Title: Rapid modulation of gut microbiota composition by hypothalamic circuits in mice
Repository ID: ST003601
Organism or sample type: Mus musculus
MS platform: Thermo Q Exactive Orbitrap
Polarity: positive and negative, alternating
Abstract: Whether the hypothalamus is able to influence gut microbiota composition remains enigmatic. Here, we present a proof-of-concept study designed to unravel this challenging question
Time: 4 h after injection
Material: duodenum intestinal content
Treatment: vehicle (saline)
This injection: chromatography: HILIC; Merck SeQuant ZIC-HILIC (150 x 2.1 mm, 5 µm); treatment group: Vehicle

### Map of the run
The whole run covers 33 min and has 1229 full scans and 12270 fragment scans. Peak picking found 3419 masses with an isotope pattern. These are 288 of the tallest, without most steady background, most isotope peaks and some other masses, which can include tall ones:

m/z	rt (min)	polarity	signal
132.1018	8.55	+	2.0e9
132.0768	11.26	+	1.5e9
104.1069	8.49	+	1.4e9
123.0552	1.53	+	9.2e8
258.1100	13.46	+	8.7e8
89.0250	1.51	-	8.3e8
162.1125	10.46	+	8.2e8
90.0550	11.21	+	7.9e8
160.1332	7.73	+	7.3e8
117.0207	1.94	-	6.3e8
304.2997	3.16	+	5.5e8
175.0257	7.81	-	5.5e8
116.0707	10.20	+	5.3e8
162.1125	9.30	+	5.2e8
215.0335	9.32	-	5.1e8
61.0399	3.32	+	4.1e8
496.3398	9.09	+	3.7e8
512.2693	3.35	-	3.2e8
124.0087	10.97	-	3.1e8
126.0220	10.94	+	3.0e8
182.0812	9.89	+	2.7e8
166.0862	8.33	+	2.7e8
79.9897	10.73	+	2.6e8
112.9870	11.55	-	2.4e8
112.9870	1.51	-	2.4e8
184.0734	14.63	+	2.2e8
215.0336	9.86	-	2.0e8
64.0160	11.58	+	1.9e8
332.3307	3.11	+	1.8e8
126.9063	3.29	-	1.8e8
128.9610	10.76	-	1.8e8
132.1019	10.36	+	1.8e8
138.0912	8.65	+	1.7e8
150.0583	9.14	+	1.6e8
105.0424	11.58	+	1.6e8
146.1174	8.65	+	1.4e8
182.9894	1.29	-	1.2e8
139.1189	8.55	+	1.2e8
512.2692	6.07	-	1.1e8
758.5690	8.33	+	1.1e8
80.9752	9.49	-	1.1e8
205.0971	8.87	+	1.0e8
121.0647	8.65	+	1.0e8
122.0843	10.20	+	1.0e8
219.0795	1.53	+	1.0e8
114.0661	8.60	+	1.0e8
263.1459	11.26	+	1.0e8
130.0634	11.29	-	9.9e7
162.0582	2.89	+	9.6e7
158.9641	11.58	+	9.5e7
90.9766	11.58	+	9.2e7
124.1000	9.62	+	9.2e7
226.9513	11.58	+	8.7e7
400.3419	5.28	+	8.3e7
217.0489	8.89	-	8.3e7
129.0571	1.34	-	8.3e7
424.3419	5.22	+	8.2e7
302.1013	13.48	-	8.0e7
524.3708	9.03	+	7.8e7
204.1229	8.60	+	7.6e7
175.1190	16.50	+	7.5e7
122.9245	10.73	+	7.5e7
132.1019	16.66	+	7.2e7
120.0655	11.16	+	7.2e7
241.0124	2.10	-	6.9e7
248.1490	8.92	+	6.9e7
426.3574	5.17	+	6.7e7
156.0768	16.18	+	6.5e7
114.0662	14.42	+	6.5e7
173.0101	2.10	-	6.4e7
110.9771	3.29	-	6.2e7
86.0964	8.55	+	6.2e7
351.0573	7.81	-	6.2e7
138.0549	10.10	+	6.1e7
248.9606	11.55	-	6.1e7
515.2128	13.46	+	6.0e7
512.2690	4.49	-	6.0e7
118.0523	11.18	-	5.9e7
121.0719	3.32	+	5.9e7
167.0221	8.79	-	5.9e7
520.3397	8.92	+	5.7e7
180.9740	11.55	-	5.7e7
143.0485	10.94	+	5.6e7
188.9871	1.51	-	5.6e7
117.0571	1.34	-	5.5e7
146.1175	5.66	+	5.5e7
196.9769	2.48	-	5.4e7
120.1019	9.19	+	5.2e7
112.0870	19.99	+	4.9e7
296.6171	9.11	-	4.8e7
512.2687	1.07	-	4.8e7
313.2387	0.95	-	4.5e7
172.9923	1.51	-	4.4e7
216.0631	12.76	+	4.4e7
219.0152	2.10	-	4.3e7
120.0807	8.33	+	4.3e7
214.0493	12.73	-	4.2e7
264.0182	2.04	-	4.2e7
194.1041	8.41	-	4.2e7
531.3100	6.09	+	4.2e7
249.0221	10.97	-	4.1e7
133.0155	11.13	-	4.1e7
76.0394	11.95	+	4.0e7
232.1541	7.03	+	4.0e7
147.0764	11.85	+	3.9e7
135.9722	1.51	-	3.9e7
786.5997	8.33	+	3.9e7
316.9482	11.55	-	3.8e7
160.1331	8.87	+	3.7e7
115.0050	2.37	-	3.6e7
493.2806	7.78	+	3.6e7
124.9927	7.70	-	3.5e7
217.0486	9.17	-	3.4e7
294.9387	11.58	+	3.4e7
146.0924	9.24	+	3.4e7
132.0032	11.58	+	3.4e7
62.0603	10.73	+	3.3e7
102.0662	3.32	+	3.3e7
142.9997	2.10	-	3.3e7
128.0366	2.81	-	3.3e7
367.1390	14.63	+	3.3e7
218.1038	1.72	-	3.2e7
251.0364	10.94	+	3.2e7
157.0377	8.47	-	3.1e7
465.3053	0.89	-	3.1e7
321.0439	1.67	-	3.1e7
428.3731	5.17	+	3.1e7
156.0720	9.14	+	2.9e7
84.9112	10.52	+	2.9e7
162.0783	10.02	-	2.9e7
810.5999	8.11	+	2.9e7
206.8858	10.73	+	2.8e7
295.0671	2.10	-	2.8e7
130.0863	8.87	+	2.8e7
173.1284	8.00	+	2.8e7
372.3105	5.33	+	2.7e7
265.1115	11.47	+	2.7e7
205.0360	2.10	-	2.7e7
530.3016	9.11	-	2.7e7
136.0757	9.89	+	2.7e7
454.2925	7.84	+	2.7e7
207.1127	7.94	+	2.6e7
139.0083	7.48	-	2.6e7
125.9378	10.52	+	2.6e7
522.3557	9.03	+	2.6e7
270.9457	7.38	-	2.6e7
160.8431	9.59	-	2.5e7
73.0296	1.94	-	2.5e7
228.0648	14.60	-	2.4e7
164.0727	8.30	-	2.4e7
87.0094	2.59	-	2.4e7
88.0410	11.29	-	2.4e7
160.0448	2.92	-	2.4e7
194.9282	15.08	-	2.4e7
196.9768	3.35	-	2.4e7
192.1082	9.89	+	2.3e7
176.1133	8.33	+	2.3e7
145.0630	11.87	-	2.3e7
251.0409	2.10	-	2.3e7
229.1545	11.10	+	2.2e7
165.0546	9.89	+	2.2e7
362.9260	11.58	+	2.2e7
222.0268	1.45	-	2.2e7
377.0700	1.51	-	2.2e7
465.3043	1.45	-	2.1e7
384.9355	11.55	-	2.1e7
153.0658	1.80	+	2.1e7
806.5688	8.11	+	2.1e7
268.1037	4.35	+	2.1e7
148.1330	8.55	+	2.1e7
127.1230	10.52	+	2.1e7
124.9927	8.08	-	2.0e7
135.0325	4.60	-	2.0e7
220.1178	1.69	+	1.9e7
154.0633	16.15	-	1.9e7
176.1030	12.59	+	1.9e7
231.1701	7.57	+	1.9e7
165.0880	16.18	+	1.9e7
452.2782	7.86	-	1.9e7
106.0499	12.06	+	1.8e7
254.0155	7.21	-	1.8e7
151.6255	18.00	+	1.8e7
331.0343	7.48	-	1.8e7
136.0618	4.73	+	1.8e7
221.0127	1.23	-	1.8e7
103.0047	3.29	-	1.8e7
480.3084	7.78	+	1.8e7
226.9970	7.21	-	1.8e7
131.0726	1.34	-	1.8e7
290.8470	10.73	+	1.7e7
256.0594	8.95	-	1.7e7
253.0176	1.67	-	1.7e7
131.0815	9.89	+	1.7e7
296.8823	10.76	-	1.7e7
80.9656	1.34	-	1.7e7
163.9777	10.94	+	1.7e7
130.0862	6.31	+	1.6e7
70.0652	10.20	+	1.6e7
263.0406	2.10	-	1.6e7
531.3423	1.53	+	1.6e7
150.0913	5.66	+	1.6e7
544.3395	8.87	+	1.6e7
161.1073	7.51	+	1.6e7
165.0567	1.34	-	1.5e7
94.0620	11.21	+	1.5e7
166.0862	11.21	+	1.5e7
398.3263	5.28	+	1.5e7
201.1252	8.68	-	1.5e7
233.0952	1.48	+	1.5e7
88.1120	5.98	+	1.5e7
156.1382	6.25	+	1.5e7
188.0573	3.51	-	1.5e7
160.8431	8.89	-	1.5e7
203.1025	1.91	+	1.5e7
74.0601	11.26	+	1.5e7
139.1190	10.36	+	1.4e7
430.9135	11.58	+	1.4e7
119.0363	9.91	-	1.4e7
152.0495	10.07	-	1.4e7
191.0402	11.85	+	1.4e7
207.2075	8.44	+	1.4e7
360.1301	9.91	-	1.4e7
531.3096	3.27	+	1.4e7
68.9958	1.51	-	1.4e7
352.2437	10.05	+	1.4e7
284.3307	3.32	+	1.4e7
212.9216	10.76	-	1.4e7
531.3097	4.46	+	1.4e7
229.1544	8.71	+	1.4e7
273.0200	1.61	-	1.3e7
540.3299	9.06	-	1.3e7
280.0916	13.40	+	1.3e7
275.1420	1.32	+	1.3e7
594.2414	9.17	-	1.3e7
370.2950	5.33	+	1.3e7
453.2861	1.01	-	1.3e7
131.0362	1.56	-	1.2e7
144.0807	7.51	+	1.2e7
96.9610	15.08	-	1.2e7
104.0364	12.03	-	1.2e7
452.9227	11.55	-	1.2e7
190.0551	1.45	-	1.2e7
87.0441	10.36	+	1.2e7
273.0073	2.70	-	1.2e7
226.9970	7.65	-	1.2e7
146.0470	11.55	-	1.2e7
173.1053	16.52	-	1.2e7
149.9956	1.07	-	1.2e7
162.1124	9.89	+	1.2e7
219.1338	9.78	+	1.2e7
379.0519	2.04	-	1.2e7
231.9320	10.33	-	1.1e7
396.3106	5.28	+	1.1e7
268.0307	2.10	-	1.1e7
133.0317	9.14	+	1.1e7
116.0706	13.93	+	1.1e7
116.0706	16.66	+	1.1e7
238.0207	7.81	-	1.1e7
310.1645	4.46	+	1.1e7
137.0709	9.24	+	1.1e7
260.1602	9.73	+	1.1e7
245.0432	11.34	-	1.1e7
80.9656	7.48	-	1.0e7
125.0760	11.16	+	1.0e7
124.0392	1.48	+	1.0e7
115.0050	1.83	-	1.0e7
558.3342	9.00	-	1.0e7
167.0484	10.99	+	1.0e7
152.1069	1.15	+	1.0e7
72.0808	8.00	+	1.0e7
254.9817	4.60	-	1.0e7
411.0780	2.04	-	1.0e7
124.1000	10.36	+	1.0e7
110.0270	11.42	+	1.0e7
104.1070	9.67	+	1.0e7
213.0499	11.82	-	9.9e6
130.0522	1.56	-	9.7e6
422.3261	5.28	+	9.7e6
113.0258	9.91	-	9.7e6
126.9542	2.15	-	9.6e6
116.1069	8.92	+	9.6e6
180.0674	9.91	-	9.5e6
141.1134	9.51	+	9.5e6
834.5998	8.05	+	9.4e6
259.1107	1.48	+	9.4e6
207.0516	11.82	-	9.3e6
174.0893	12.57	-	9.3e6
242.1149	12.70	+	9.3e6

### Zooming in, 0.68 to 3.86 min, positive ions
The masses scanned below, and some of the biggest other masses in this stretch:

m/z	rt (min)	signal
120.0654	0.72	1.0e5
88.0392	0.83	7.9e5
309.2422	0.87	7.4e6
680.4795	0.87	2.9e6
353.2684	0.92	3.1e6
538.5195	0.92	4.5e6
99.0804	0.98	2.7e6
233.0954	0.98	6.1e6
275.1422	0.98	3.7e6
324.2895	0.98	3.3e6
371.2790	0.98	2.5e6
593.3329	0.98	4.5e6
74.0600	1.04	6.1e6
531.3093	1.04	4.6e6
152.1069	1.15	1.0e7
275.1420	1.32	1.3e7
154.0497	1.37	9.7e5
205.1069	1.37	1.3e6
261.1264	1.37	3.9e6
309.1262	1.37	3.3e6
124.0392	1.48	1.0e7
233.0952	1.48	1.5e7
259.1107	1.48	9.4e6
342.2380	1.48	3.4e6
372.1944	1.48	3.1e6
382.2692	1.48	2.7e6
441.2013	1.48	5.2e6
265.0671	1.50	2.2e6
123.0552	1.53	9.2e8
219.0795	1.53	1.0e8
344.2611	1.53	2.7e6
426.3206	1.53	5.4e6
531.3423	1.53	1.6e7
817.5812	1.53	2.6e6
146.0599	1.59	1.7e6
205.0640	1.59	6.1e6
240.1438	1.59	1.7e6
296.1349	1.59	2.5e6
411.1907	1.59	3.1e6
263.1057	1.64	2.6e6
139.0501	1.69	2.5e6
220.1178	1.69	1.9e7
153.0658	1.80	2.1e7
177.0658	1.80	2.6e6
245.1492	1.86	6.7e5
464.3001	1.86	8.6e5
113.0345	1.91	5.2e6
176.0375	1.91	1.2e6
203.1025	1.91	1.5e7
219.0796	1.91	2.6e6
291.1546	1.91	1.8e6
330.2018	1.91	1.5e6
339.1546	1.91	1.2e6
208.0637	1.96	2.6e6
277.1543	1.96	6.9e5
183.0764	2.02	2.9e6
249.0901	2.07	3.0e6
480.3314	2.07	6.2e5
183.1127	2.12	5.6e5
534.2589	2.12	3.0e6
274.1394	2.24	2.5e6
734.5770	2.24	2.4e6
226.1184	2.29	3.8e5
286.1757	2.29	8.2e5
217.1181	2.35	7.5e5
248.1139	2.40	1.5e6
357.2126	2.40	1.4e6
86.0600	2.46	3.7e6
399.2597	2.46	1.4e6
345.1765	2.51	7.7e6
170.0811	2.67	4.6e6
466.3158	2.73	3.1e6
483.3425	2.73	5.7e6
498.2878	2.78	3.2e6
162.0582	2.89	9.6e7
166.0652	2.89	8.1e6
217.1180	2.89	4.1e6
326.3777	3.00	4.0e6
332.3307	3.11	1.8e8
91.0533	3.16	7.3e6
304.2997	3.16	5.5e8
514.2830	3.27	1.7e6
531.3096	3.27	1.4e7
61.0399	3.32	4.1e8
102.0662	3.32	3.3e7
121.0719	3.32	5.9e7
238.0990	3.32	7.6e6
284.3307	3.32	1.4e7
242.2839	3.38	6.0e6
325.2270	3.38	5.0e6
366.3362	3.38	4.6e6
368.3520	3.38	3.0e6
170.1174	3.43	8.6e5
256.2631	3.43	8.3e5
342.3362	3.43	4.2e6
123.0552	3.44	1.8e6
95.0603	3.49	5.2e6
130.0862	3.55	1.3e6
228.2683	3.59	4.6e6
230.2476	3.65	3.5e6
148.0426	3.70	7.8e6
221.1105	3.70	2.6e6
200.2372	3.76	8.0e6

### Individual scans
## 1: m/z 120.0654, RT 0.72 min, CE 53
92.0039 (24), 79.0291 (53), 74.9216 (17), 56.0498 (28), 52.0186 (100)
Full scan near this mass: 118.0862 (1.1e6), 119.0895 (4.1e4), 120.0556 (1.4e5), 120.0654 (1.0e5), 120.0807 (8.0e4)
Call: Likely formula C4H9NO3 ([M+H]+, ion C4H10NO3+). Estimated probability 0.77. The spectrum may be mixed.
Peak assignments: 56.0498 C3H6N+ (CH2O2 + H2O lost) | 52.0186 C3H2N+
Chance of each structure for C4H9NO3 [M+H]+: threonine, CC(O)C(N)C(=O)O, p=0.34 | something else, p=0.66

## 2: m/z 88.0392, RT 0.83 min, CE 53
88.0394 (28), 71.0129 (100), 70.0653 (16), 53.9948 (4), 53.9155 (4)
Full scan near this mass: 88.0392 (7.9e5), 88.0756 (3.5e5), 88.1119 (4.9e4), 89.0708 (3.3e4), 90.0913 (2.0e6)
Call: Ion formula C3H6NO2+; adduct and structure open. Estimated probability 1.00.
Peak assignments: 88.0394 C3H6NO2+ (precursor) | 71.0129 C3H3O2+ (NH3 lost)

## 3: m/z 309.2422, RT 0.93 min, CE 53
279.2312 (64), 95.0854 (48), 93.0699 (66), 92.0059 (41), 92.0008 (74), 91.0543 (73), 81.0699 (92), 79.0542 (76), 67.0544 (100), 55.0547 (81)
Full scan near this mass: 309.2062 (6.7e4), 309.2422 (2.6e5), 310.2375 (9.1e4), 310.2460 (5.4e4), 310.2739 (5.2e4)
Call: Ion formula C19H33O3+; adduct and structure open. Estimated probability 0.97.
Peak assignments: 279.2312 C18H31O2+ (CH2O lost) | 95.0854 C7H11+ | 93.0699 C7H9+ | 91.0543 C7H7+ | 81.0699 C6H9+ | 79.0542 C6H7+ | 67.0544 C5H7+ | 55.0547 C4H7+

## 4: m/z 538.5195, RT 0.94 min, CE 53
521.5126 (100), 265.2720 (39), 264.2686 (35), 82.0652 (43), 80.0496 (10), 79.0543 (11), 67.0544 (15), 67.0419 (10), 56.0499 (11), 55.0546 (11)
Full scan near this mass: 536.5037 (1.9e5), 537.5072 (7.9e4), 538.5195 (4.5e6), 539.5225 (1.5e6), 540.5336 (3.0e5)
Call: [M+H]+ of Cer 18:1;O2/16:0, C34H67NO3 (rule-based lipid annotation).
Peak assignments: 264.2686 C18H34N+ | 82.0652 C5H8N+ | 80.0496 C5H6N+ | 79.0543 C6H7+ | 67.0544 C5H7+ | 56.0499 C3H6N+ | 55.0546 C4H7+

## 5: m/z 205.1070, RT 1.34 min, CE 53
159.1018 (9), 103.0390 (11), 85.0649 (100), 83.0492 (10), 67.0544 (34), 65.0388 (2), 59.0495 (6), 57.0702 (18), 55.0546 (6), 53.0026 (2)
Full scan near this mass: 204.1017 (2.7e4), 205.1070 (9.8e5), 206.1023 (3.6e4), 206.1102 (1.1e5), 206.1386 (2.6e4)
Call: Ion formula C9H17O5+; adduct and structure open. Estimated probability 1.00.
Peak assignments: 159.1018 C8H15O3+ (CH2O2 lost) | 103.0390 C4H7O3+ (C5H10O2 lost) | 85.0649 C5H9O+ (C4H8O4 lost) | 83.0492 C5H7O+ (C4H10O4 lost) | 67.0544 C5H7+ (C4H10O5 lost) | 59.0495 C3H7O+ (C6H10O4 lost) | 57.0702 C4H9+ (C5H8O5 lost) | 55.0546 C4H7+ (C5H10O5 lost)

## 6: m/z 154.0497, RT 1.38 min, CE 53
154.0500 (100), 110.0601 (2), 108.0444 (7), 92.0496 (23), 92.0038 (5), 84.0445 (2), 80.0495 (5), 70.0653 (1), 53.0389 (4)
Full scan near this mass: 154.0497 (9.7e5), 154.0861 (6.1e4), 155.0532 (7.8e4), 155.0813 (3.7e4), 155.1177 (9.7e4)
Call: Likely formula C7H7NO3 ([M+H]+, ion C7H8NO3+). Estimated probability 0.96.
Peak assignments: 154.0500 C7H8NO3+ (precursor) | 110.0601 C6H8NO+ (CO2 lost) | 108.0444 C6H6NO+ (CH2O2 lost) | 92.0496 C6H6N+ (CH2O3 lost) | 84.0445 C4H6NO+ (C3H2O2 lost) | 80.0495 C5H6N+ (C2H2O3 lost) | 70.0653 C4H8N+ (C3O3 lost) | 53.0389 C4H5+ (C3H3NO3 lost)
Chance of each structure for C7H7NO3 [M+H]+: 4-Hydroxy-6-methylnicotinic acid, Cc1cc(=O)c(C(=O)O)c[nH]1, p=0.06 | 1-methyl-4-oxopyridine-3-carboxylic acid, Cn1ccc(=O)c(C(=O)O)c1, p=0.05 | something else, p=0.89

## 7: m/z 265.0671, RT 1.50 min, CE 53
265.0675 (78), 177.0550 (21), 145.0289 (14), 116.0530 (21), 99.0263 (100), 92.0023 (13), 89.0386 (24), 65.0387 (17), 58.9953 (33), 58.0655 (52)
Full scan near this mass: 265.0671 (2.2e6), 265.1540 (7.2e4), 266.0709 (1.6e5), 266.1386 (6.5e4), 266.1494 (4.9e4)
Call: By mass alone: 89.0386 C7H5+, 65.0387 C5H5+, 58.0655 C3H8N+. Ranked ion formulas (unconfirmed): C9H17N2O3S2+ 0.27. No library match.

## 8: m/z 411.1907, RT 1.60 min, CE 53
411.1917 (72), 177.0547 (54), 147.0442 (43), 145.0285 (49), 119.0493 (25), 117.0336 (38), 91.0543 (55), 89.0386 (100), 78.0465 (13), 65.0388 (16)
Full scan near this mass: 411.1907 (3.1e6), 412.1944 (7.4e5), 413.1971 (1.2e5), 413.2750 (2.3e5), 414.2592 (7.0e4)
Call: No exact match. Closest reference: Feruloylputrescine, COc1cc(C=CC(=O)NCCCCN)ccc1O ([M+H]+ 265.1547), shifted by +146.0368 (+C9H6O2). That gives C23H26N2O5 ([M+H]+). The scaffold is a hypothesis.
Peak assignments: 411.1917 C23H27N2O5+ (precursor) | 177.0547 C10H9O3+ | 145.0285 C9H5O2+ | 117.0336 C8H5O+ | 91.0543 C7H7+ | 89.0386 C7H5+ | 78.0465 C6H6+• | 65.0388 C5H5+

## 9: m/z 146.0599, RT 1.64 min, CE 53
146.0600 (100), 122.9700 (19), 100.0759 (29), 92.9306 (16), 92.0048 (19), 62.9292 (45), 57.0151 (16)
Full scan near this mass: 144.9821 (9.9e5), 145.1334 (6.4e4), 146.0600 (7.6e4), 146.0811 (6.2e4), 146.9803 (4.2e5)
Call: Ion formula C9H8NO+; adduct and structure open. This scan alone may not settle the call. Much of the strong signal is not assigned to this ion. The spectrum may be mixed.

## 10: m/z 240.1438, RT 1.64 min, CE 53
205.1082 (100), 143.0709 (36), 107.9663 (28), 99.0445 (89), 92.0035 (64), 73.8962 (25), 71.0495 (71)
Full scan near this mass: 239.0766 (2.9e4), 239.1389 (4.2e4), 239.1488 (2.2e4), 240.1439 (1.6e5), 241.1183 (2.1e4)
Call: Likely formula C9H18O6 ([M+NH4]+, ion C9H22NO6+). Estimated probability 0.85.
Peak assignments: 205.1082 C9H17O5+ (H2O + NH3 lost) | 143.0709 C7H11O3+ | 99.0445 C5H7O2+ | 71.0495 C4H7O+

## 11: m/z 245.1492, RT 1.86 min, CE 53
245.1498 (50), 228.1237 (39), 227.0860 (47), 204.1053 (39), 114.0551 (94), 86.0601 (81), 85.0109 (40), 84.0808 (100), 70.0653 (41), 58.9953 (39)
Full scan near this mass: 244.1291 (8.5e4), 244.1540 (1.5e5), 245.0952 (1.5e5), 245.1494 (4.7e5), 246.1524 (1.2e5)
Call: Best ion formula, uncertain: C11H21N2O4+. Estimated probability 0.70.
Peak assignments: 245.1498 C11H21N2O4+ (precursor) | 228.1237 C11H18NO4+ (NH3 lost) | 114.0551 C5H8NO2+ (C6H13NO2 lost) | 86.0601 C4H8NO+ (C7H13NO3 lost) | 84.0808 C5H10N+ (C6H11NO4 lost) | 70.0653 C4H8N+ (C7H13NO4 lost)

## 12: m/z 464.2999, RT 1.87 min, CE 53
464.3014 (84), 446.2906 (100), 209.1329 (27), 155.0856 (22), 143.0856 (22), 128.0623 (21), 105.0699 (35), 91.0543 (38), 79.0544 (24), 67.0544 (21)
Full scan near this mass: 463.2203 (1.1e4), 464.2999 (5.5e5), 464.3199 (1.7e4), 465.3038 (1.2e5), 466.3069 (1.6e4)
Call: Ion formula C26H42NO6+; adduct and structure open. Estimated probability 0.99.
Peak assignments: 464.3014 C26H42NO6+ (precursor) | 446.2906 C26H40NO5+ (H2O lost) | 209.1329 C16H17+ | 155.0856 C12H11+ | 143.0856 C11H11+ | 128.0623 C10H8+• | 105.0699 C8H9+ | 91.0543 C7H7+ | 79.0544 C6H7+ | 67.0544 C5H7+

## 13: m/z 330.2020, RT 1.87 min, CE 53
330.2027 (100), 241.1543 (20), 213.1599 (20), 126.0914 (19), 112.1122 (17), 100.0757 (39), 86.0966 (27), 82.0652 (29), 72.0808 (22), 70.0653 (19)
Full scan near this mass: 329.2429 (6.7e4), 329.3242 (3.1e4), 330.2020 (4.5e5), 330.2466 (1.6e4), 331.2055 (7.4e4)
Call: Formula C15H27N3O5 ([M+H]+), rings plus double bonds: 4. No structure assigned.
Peak assignments: 330.2027 C15H28N3O5+ (precursor) | 241.1543 C12H21N2O3+ (C3H7NO2 lost) | 213.1599 C11H21N2O2+ (C4H7NO3 lost) | 126.0914 C7H12NO+ | 112.1122 C7H14N+ | 100.0757 C5H10NO+ | 86.0966 C5H12N+ | 82.0652 C5H8N+ | 72.0808 C4H10N+ | 70.0653 C4H8N+

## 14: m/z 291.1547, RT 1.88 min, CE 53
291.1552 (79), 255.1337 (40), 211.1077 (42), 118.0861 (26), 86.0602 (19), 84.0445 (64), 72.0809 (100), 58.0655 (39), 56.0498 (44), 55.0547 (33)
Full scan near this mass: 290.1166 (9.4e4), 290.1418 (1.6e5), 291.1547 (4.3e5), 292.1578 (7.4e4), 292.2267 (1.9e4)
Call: Best ion formula, uncertain: C12H23N2O6+. Estimated probability 0.54.
Peak assignments: 291.1552 C12H23N2O6+ (precursor) | 255.1337 C12H19N2O4+ (2 H2O lost) | 211.1077 C10H15N2O3+ | 118.0861 C5H12NO2+ (C7H11NO4 lost) | 86.0602 C4H8NO+ | 84.0445 C4H6NO+ | 72.0809 C4H10N+ | 58.0655 C3H8N+ | 56.0498 C3H6N+ | 55.0547 C4H7+

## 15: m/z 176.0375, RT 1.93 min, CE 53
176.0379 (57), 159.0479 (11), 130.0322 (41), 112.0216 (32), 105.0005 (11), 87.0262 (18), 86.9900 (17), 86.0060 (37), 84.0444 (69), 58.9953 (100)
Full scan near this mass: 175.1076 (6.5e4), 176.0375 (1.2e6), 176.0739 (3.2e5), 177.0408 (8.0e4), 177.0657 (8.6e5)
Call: Ion formula C6H10NO3S+; adduct and structure open. Estimated probability 0.99. Likely class: Carboxylic acids and derivatives.
Peak assignments: 176.0379 C6H10NO3S+ (precursor) | 130.0322 C5H8NOS+ (CH2O2 lost) | 112.0216 C5H6NS+ (CH2O2 + H2O lost) | 105.0005 C3H5O2S+ (C3H5NO lost) | 87.0262 C4H7S+ (C2H3NO3 lost) | 86.9900 C3H3OS+ (C3H7NO2 lost) | 86.0060 C3H4NS+ (C3H6O3 lost) | 84.0444 C4H6NO+ (C2H4O2S lost) | 58.9953 C2H3S+ (C4H7NO3 lost)

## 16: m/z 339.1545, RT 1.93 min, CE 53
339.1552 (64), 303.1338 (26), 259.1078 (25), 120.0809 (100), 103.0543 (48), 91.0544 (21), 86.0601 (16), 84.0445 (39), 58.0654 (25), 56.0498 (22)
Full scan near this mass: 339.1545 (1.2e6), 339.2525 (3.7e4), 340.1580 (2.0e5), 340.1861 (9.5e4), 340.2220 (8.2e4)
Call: Likely formula C16H22N2O6 ([M+H]+, ion C16H23N2O6+). Estimated probability 0.73. Likely class: Carboxylic acids and derivatives.
Peak assignments: 339.1552 C16H23N2O6+ (precursor) | 303.1338 C16H19N2O4+ (2 H2O lost) | 259.1078 C14H15N2O3+ | 120.0809 C8H10N+ | 103.0543 C8H7+ | 91.0544 C7H7+ | 86.0601 C4H8NO+ | 84.0445 C4H6NO+ | 58.0654 C3H8N+ | 56.0498 C3H6N+

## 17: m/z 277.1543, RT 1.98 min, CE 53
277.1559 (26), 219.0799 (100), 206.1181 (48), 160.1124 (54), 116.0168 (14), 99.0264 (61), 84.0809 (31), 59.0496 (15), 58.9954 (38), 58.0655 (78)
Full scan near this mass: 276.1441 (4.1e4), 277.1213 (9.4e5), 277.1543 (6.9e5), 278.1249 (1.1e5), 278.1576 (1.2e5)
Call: By mass alone: 160.1124 C11H14N+, 84.0809 C5H10N+, 59.0496 C3H7O+, 58.0655 C3H8N+. Commonly read as 84.0809 (lysine or pipecolate immonium), though other structures fit. No formula scored well. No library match. The spectrum may be mixed.

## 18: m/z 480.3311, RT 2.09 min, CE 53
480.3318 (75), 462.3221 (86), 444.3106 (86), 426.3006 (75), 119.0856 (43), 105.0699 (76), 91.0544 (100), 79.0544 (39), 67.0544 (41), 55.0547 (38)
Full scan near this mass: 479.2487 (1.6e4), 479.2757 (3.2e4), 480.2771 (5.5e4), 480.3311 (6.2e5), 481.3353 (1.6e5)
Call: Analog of glycocholic acid (CC(CCC(=O)NCC(=O)O)C1CCC2C3C(O)CC4CC(O)CCC4(C)C3CC(O)C12C); mass difference +14.0157, +CH2. That gives C27H45NO6 ([M+H]+). The formula is firmer than the structure.
Peak assignments: 480.3318 C27H46NO6+ (precursor) | 462.3221 C27H44NO5+ (H2O lost) | 444.3106 C27H42NO4+ (2 H2O lost) | 426.3006 C27H40NO3+ (3 H2O lost) | 119.0856 C9H11+ | 105.0699 C8H9+ | 91.0544 C7H7+ | 79.0544 C6H7+ | 67.0544 C5H7+ | 55.0547 C4H7+

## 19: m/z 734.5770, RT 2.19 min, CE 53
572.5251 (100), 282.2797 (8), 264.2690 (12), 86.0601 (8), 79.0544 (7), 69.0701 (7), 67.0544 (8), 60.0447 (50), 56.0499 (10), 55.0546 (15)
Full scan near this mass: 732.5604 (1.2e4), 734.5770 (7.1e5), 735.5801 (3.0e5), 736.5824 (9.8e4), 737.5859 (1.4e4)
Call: Ion formula C40H80NO10+; adduct and structure open. Estimated probability 0.92.
Peak assignments: 572.5251 C34H70NO5+ (C6H10O5 lost) | 282.2797 C18H36NO+ | 264.2690 C18H34N+ | 86.0601 C4H8NO+ | 79.0544 C6H7+ | 69.0701 C5H9+ | 67.0544 C5H7+ | 60.0447 C2H6NO+ | 56.0499 C3H6N+ | 55.0546 C4H7+

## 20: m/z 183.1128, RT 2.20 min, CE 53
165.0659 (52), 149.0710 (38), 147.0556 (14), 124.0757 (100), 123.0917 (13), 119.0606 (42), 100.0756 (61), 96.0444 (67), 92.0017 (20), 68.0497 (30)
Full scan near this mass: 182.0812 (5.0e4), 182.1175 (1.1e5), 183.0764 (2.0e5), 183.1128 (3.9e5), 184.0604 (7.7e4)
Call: Ion formula C9H15N2O2+; adduct and structure open. Estimated probability 0.99.
Peak assignments: 149.0710 C8H9N2O+ | 124.0757 C7H10NO+ (C2H5NO lost) | 123.0917 C7H11N2+ (C2H4O2 lost) | 119.0606 C7H7N2+ | 100.0756 C5H10NO+ (C4H5NO lost) | 96.0444 C5H6NO+ (C4H9NO lost) | 68.0497 C4H6N+ (C5H9NO2 lost)

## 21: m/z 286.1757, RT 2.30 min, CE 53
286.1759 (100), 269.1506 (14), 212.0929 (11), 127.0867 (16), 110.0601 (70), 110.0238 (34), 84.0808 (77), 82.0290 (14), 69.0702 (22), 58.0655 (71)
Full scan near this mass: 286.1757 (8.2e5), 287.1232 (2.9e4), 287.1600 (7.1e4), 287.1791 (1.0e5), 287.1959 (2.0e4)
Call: Best ion formula, uncertain: C13H24N3O4+. Estimated probability 0.59.
Peak assignments: 286.1759 C13H24N3O4+ (precursor) | 269.1506 C13H21N2O4+ (NH3 lost) | 212.0929 C10H14NO4+ (C3H10N2 lost) | 127.0867 C6H11N2O+ (C7H13NO3 lost) | 110.0601 C6H8NO+ (C7H16N2O3 lost) | 110.0238 C5H4NO2+ (C8H20N2O2 lost) | 84.0808 C5H10N+ | 82.0290 C4H4NO+ | 69.0702 C5H9+ | 58.0655 C3H8N+

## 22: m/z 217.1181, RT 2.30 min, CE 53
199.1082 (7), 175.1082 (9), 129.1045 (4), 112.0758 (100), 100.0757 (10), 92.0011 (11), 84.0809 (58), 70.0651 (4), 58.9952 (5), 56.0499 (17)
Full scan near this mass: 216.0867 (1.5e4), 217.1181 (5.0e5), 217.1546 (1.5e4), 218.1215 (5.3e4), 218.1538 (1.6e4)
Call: Ion formula C9H17N2O4+; adduct and structure open. Estimated probability 1.00.
Peak assignments: 199.1082 C9H15N2O3+ (H2O lost) | 175.1082 C7H15N2O3+ (C2H2O lost) | 112.0758 C6H10NO+ (C3H7NO3 lost) | 100.0757 C5H10NO+ (C4H7NO3 lost) | 92.0011 C4N2O+• | 84.0809 C5H10N+ (C4H7NO4 lost) | 56.0499 C3H6N+ (C6H11NO4 lost)

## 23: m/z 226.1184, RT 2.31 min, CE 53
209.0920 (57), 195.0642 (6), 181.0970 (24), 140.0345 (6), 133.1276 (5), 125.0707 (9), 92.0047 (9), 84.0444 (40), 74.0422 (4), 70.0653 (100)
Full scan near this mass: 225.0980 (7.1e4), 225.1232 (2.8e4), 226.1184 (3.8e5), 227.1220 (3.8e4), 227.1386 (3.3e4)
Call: Ion formula C10H16N3O3+; adduct and structure open. Estimated probability 1.00. Likely class: Carboxylic acids and derivatives.
Peak assignments: 209.0920 C10H13N2O3+ (NH3 lost) | 181.0970 C9H13N2O2+ (CH3NO lost) | 140.0345 C6H6NO3+ (C4H10N2 lost) | 125.0707 C6H9N2O+ (C4H7NO2 lost) | 84.0444 C4H6NO+ (C6H10N2O2 lost) | 70.0653 C4H8N+ (C6H8N2O3 lost)

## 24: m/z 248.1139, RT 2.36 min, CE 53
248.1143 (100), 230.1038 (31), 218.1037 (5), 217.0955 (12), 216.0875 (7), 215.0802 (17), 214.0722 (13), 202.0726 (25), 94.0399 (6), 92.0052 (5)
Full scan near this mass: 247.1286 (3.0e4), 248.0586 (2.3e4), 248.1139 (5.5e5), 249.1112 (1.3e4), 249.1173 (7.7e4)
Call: Best ion formula, uncertain: C11H14N5O2+. Estimated probability 0.57.
Peak assignments: 248.1143 C11H14N5O2+ (precursor) | 230.1038 C11H12N5O+ (H2O lost) | 218.1037 C10H12N5O+ (CH2O lost) | 217.0955 C10H11N5O+• | 216.0875 C10H10N5O+ (CH4O lost) | 215.0802 C10H9N5O+• | 214.0722 C10H8N5O+ | 202.0726 C9H8N5O+ (C2H6O lost) | 94.0399 C4H4N3+ (C7H10N2O2 lost)
Chance of each structure for C11H13N5O2 [M+H]+: CC(CO)c1cn2c3nc[nH]c3c(=O)n(C)c2n1 (in silico), p=0.15 | something else, p=0.85

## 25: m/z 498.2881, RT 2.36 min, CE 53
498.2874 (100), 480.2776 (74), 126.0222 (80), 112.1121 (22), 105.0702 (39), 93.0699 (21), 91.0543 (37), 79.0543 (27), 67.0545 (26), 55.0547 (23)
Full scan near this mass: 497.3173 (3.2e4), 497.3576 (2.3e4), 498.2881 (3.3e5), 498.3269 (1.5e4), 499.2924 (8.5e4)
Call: Ion formula C26H44NO6S+; adduct and structure open. Estimated probability 1.00.
Peak assignments: 498.2874 C26H44NO6S+ (precursor) | 480.2776 C26H42NO5S+ (H2O lost) | 126.0222 C2H8NO3S+ | 112.1121 C7H14N+ | 105.0702 C8H9+ | 93.0699 C7H9+ | 91.0543 C7H7+ | 79.0543 C6H7+ | 67.0545 C5H7+ | 55.0547 C4H7+

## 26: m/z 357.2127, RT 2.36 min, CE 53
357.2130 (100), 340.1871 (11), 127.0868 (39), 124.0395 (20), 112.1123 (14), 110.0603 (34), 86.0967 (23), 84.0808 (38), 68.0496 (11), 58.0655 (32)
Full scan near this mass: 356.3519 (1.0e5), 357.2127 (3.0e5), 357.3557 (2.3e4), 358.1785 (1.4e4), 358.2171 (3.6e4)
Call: Formula only (level 4): C16H28N4O5, [M+H]+.
Peak assignments: 357.2130 C16H29N4O5+ (precursor) | 340.1871 C16H26N3O5+ (NH3 lost) | 127.0868 C6H11N2O+ | 124.0395 C6H6NO2+ | 112.1123 C7H14N+ | 110.0603 C6H8NO+ | 86.0967 C5H12N+ | 84.0808 C5H10N+ | 68.0496 C4H6N+ | 58.0655 C3H8N+

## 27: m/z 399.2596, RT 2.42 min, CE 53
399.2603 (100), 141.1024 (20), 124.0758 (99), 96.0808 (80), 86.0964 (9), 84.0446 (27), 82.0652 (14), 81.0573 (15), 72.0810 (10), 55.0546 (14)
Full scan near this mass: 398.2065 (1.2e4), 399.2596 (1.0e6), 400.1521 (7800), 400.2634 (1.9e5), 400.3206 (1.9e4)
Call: Level 4: C19H34N4O5 | [M+H]+.
Peak assignments: 399.2603 C19H35N4O5+ (precursor) | 141.1024 C7H13N2O+ | 124.0758 C7H10NO+ | 96.0808 C6H10N+ | 86.0964 C5H12N+ | 84.0446 C4H6NO+ | 82.0652 C5H8N+ | 72.0810 C4H10N+ | 55.0546 C4H7+

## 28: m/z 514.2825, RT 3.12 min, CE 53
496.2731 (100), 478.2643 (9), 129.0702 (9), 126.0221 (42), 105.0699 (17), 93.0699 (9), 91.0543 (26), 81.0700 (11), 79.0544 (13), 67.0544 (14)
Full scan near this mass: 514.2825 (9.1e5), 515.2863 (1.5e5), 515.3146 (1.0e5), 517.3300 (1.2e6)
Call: Tentatively CC(CCC(=O)NCCS(=O)(=O)O)C1CCC2C3C(O)CC4CC(O)CCC4(C)C3CC(=O)C12C or a related isomer (C26H43NO7S, [M+H]+). Estimated probability 0.52.
Peak assignments: 496.2731 C26H42NO6S+ (H2O lost) | 129.0702 C10H9+ | 126.0221 C2H8NO3S+ | 105.0699 C8H9+ | 93.0699 C7H9+ | 91.0543 C7H7+ | 81.0700 C6H9+ | 79.0544 C6H7+ | 67.0544 C5H7+

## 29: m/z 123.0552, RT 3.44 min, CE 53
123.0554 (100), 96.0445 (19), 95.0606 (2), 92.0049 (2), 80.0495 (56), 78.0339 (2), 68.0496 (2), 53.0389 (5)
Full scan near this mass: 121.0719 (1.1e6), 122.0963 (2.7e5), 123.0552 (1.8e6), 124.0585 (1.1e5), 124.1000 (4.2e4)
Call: C6H6N2O, seen as [M+H]+. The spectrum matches Nicotinamide, NC(=O)c1cccnc1 (MSI level 2). Stereochemistry is not determined.
Peak assignments: 123.0554 C6H7N2O+ (precursor) | 96.0445 C5H6NO+ (HCN lost) | 80.0495 C5H6N+ (HNCO lost) | 78.0339 C5H4N+ (CH3NO lost) | 68.0496 C4H6N+ (C2HNO lost) | 53.0389 C4H5+ (C2H2N2O lost)

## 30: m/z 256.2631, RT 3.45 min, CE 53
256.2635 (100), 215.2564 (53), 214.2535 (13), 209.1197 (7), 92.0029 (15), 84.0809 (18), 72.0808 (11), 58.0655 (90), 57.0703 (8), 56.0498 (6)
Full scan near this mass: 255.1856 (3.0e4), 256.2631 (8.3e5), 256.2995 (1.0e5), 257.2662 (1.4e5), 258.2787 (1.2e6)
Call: Ion formula C16H34NO+; adduct and structure open. Estimated probability 0.91.
Peak assignments: 256.2635 C16H34NO+ (precursor) | 214.2535 C14H32N+ (C2H2O lost) | 84.0809 C5H10N+ (C11H24O lost) | 72.0808 C4H10N+ (C12H24O lost) | 58.0655 C3H8N+ (C13H26O lost) | 57.0703 C4H9+ (C12H25NO lost) | 56.0498 C3H6N+

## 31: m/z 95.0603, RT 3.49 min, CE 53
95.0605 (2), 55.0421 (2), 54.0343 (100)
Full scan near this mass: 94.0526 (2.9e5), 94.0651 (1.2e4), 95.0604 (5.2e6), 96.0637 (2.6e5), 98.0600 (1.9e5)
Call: Ion formula C5H7N2+; adduct and structure open. Estimated probability 1.00.
Peak assignments: 95.0605 C5H7N2+ (precursor) | 54.0343 C3H4N+ (C2H3N lost)

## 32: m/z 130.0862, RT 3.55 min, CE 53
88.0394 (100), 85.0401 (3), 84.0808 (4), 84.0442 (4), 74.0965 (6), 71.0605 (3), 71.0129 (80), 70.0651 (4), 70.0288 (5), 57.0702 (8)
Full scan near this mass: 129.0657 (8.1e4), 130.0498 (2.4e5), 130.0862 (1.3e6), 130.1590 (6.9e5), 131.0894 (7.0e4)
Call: Likely formula C6H11NO2 ([M+H]+, ion C6H12NO2+). Estimated probability 0.95.
Peak assignments: 88.0394 C3H6NO2+ (C3H6 lost) | 84.0808 C5H10N+ (CH2O2 lost) | 84.0442 C4H6NO+ (C2H6O lost) | 74.0965 C4H12N+ (C2O2 lost) | 71.0129 C3H3O2+ (C3H9N lost) | 70.0288 C3H4NO+ (C3H8O lost) | 57.0702 C4H9+ (C2H3NO2 lost)
Chance of each structure for C6H11NO2 [M+H]+: CC(C)NC(=O)C=CO (in silico), p=0.09 | 3-propoxyprop-2-enamide, CCCOC=CC(N)=O, p=0.03 | 3-hydroxy-N-propylprop-2-enamide, CCCNC(=O)C=CO, p=0.03 | something else, p=0.85

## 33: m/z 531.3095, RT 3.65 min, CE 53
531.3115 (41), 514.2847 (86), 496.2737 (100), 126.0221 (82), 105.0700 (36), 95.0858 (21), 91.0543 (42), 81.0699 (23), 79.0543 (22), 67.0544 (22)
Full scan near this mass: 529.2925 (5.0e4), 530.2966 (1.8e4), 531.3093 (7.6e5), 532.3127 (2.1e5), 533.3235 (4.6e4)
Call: This mass peaks at the same time as that of scan 28, and together they fit one molecule, C26H43NO7S, as [M+H]+ there and [M+NH4]+ here. That would make the ion C26H47N2O7S+.
Peak assignments: 531.3115 C26H47N2O7S+ (precursor) | 514.2847 C26H44NO7S+ (NH3 lost) | 496.2737 C26H42NO6S+ (H2O + NH3 lost) | 126.0221 C2H8NO3S+ | 105.0700 C8H9+ | 95.0858 C7H11+ | 91.0543 C7H7+ | 81.0699 C6H9+ | 79.0543 C6H7+ | 67.0544 C5H7+
Chance of each structure for C26H43NO7S [M+NH4]+: CC(CCC(=O)NCCS(=O)(=O)O)C1CCC2C3C(=O)C(O)C4CC(O)CCC4(C)C3CCC12C (in silico), p=0.09 | 7-oxo-taurodeoxycholate, CC(CCC(=O)NCCS(=O)(=O)O)C1CCC2C3C(=O)CC4CC(O)CCC4(C)C3CC(O)C12C, p=0.09 | something else, p=0.82

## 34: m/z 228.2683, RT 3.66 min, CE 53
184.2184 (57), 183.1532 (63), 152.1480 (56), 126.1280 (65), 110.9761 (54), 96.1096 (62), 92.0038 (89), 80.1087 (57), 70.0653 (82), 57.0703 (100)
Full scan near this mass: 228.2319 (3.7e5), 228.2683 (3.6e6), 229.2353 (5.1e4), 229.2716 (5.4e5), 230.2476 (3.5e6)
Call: Best ion formula, uncertain: C15H34N+. Much of the strong signal is not assigned to this ion.

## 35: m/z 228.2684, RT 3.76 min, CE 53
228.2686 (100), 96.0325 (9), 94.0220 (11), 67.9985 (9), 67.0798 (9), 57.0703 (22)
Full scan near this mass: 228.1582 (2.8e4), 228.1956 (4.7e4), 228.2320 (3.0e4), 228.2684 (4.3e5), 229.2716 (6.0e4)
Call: Ion formula C15H34N+; adduct and structure open.

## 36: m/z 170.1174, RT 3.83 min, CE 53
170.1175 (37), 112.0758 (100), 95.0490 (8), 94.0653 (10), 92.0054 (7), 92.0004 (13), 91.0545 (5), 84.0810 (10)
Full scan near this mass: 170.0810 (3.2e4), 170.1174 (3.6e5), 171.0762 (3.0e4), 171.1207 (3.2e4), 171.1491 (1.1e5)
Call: Likely formula C9H15NO2 ([M+H]+, ion C9H16NO2+). Estimated probability 0.86.
Peak assignments: 170.1175 C9H16NO2+ (precursor) | 112.0758 C6H10NO+ (C3H6O lost) | 95.0490 C6H7O+ (C3H9NO lost) | 94.0653 C6H8N+ (C3H8O2 lost) | 91.0545 C7H7+ | 84.0810 C5H10N+ (C4H6O2 lost)
Chance of each structure for C9H15NO2 [M+H]+: C=CC1NCC2OC(C)(C)OC12, p=0.06 | 4,4-dimethyl-3,5-dioxa-8-azatricyclo[5.2.1.02,6]decane, CC1(C)OC2C3CNC(C3)C2O1, p=0.04 | something else, p=0.90

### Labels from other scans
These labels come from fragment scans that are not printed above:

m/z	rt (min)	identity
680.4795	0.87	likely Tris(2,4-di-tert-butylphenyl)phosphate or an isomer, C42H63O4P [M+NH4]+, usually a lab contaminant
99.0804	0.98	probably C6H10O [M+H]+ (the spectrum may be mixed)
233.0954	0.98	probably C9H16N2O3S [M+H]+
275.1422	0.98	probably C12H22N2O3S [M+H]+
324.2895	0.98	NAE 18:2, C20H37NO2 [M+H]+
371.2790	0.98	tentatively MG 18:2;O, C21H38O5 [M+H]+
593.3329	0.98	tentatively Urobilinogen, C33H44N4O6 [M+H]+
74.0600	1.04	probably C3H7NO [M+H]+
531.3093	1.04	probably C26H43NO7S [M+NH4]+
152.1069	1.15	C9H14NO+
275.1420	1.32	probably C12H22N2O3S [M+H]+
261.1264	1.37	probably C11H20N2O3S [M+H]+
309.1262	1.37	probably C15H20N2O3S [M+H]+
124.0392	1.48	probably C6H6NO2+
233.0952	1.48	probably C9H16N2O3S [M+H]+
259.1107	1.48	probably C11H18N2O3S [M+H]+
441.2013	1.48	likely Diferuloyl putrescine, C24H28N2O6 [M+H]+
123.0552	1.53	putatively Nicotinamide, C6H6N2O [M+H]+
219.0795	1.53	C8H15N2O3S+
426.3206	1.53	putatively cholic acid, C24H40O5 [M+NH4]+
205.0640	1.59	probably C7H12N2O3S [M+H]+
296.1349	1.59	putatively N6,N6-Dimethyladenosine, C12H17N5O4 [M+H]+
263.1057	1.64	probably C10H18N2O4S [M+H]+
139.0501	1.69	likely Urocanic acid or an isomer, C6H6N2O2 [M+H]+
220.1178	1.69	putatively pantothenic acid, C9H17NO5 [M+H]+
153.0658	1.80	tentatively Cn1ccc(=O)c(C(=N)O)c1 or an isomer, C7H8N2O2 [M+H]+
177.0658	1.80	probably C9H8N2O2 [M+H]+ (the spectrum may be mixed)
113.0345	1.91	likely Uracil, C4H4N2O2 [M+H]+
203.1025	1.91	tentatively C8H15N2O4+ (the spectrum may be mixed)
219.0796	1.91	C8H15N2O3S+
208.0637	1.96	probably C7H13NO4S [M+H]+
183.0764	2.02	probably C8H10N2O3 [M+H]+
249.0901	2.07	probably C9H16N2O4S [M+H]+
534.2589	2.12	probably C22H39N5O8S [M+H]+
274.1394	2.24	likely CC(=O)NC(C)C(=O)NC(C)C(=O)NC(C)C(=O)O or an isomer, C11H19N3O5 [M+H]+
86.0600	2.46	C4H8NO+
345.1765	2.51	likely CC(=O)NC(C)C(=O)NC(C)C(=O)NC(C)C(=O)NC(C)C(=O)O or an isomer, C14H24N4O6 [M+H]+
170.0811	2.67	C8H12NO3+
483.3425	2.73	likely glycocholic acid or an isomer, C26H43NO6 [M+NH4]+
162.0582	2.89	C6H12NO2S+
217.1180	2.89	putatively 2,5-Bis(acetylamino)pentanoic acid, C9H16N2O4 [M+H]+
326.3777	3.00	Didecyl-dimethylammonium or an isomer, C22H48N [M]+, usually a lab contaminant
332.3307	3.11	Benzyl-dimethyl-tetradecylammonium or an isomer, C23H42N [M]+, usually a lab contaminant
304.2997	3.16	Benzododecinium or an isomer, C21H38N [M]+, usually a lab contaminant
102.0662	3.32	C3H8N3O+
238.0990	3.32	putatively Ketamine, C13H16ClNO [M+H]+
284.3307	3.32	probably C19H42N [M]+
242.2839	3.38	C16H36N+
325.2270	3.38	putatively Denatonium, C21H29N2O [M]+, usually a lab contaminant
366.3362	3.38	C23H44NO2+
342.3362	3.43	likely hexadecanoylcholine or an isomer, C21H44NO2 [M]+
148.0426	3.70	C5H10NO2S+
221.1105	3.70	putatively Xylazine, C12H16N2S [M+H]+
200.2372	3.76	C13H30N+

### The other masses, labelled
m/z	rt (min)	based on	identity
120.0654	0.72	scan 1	probably C4H9NO3 [M+H]+ (the spectrum may be mixed)
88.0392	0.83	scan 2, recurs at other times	C3H6NO2+ (perhaps background, or a peak's tail)
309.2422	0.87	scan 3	C19H33O3+
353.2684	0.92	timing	probably [M+H-H2O]+ of the molecule that gives 371.2790 (tentatively MG 18:2;O)
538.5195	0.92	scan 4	Cer 18:1;O2/16:0, C34H67NO3 [M+H]+
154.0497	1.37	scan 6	probably C7H7NO3 [M+H]+
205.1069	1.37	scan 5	C9H17O5+
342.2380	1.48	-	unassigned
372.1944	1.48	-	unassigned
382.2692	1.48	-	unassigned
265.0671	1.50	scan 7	unassigned
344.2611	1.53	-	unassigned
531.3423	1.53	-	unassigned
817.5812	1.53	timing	probably [2M+H]+ of the molecule that gives 426.3206 (putatively cholic acid)
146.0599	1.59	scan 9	probably C9H8NO+ (the spectrum may be mixed)
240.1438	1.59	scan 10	probably C9H18O6 [M+NH4]+
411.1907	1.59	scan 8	probably C23H26N2O5 [M+H]+
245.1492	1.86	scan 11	tentatively C11H21N2O4+
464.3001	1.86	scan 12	C26H42NO6+
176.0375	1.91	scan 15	C6H10NO3S+
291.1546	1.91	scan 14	tentatively C12H23N2O6+
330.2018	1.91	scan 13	probably C15H27N3O5 [M+H]+
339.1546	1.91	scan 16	probably C16H22N2O6 [M+H]+
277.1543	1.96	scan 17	unassigned
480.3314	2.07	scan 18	probably C27H45NO6 [M+H]+
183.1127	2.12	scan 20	C9H15N2O2+
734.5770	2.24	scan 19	C40H80NO10+
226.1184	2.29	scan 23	C10H16N3O3+
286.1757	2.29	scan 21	tentatively C13H24N3O4+
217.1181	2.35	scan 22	C9H17N2O4+
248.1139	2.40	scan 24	tentatively C11H14N5O2+
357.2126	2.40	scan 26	probably C16H28N4O5 [M+H]+
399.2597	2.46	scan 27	probably C19H34N4O5 [M+H]+
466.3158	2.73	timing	probably [M+H]+ of the molecule that gives 483.3425 (likely glycocholic acid or an isomer)
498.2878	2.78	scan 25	C26H44NO6S+
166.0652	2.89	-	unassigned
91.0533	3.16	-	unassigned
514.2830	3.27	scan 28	tentatively CC(CCC(=O)NCCS(=O)(=O)O)C1CCC2C3C(O)CC4CC(O)CCC4(C)C3CC(=O)C12C or an isomer, C26H43NO7S [M+H]+
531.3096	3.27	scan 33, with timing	probably [M+NH4]+ of the molecule that gives 514.2830 (C26H43NO7S)
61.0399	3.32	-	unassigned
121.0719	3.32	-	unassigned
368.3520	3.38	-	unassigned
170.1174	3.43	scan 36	probably C9H15NO2 [M+H]+
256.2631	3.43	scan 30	C16H34NO+
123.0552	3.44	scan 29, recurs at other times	putatively Nicotinamide, C6H6N2O [M+H]+ (perhaps background, or a peak's tail)
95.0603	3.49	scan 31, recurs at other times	C5H7N2+ (perhaps background, or a peak's tail)
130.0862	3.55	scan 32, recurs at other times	probably C6H11NO2 [M+H]+ (perhaps background, or a peak's tail)
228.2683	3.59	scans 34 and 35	tentatively C15H34N+ (the spectrum may be mixed)
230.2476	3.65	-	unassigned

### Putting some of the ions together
- At 0.98 min, 2 masses probably come from one molecule, tentatively MG 18:2;O (C21H38O5): 371.2790 [M+H]+ and 353.2684 [M+H-H2O]+.
- At 1.53 min, 2 masses probably come from one molecule, putatively cholic acid (C24H40O5): 426.3206 [M+NH4]+ and 817.5812 [2M+H]+.
- At 2.73 min, 2 masses probably come from one molecule, likely glycocholic acid or an isomer (C26H43NO6): 483.3425 [M+NH4]+ and 466.3158 [M+H]+.
- At 3.27 min, 2 masses probably come from one molecule, tentatively CC(CCC(=O)NCCS(=O)(=O)O)C1CCC2C3C(O)CC4CC(O)CCC4(C)C3CC(=O)C12C or an isomer (C26H43NO7S): 514.2830 [M+H]+ and 531.3096 [M+NH4]+.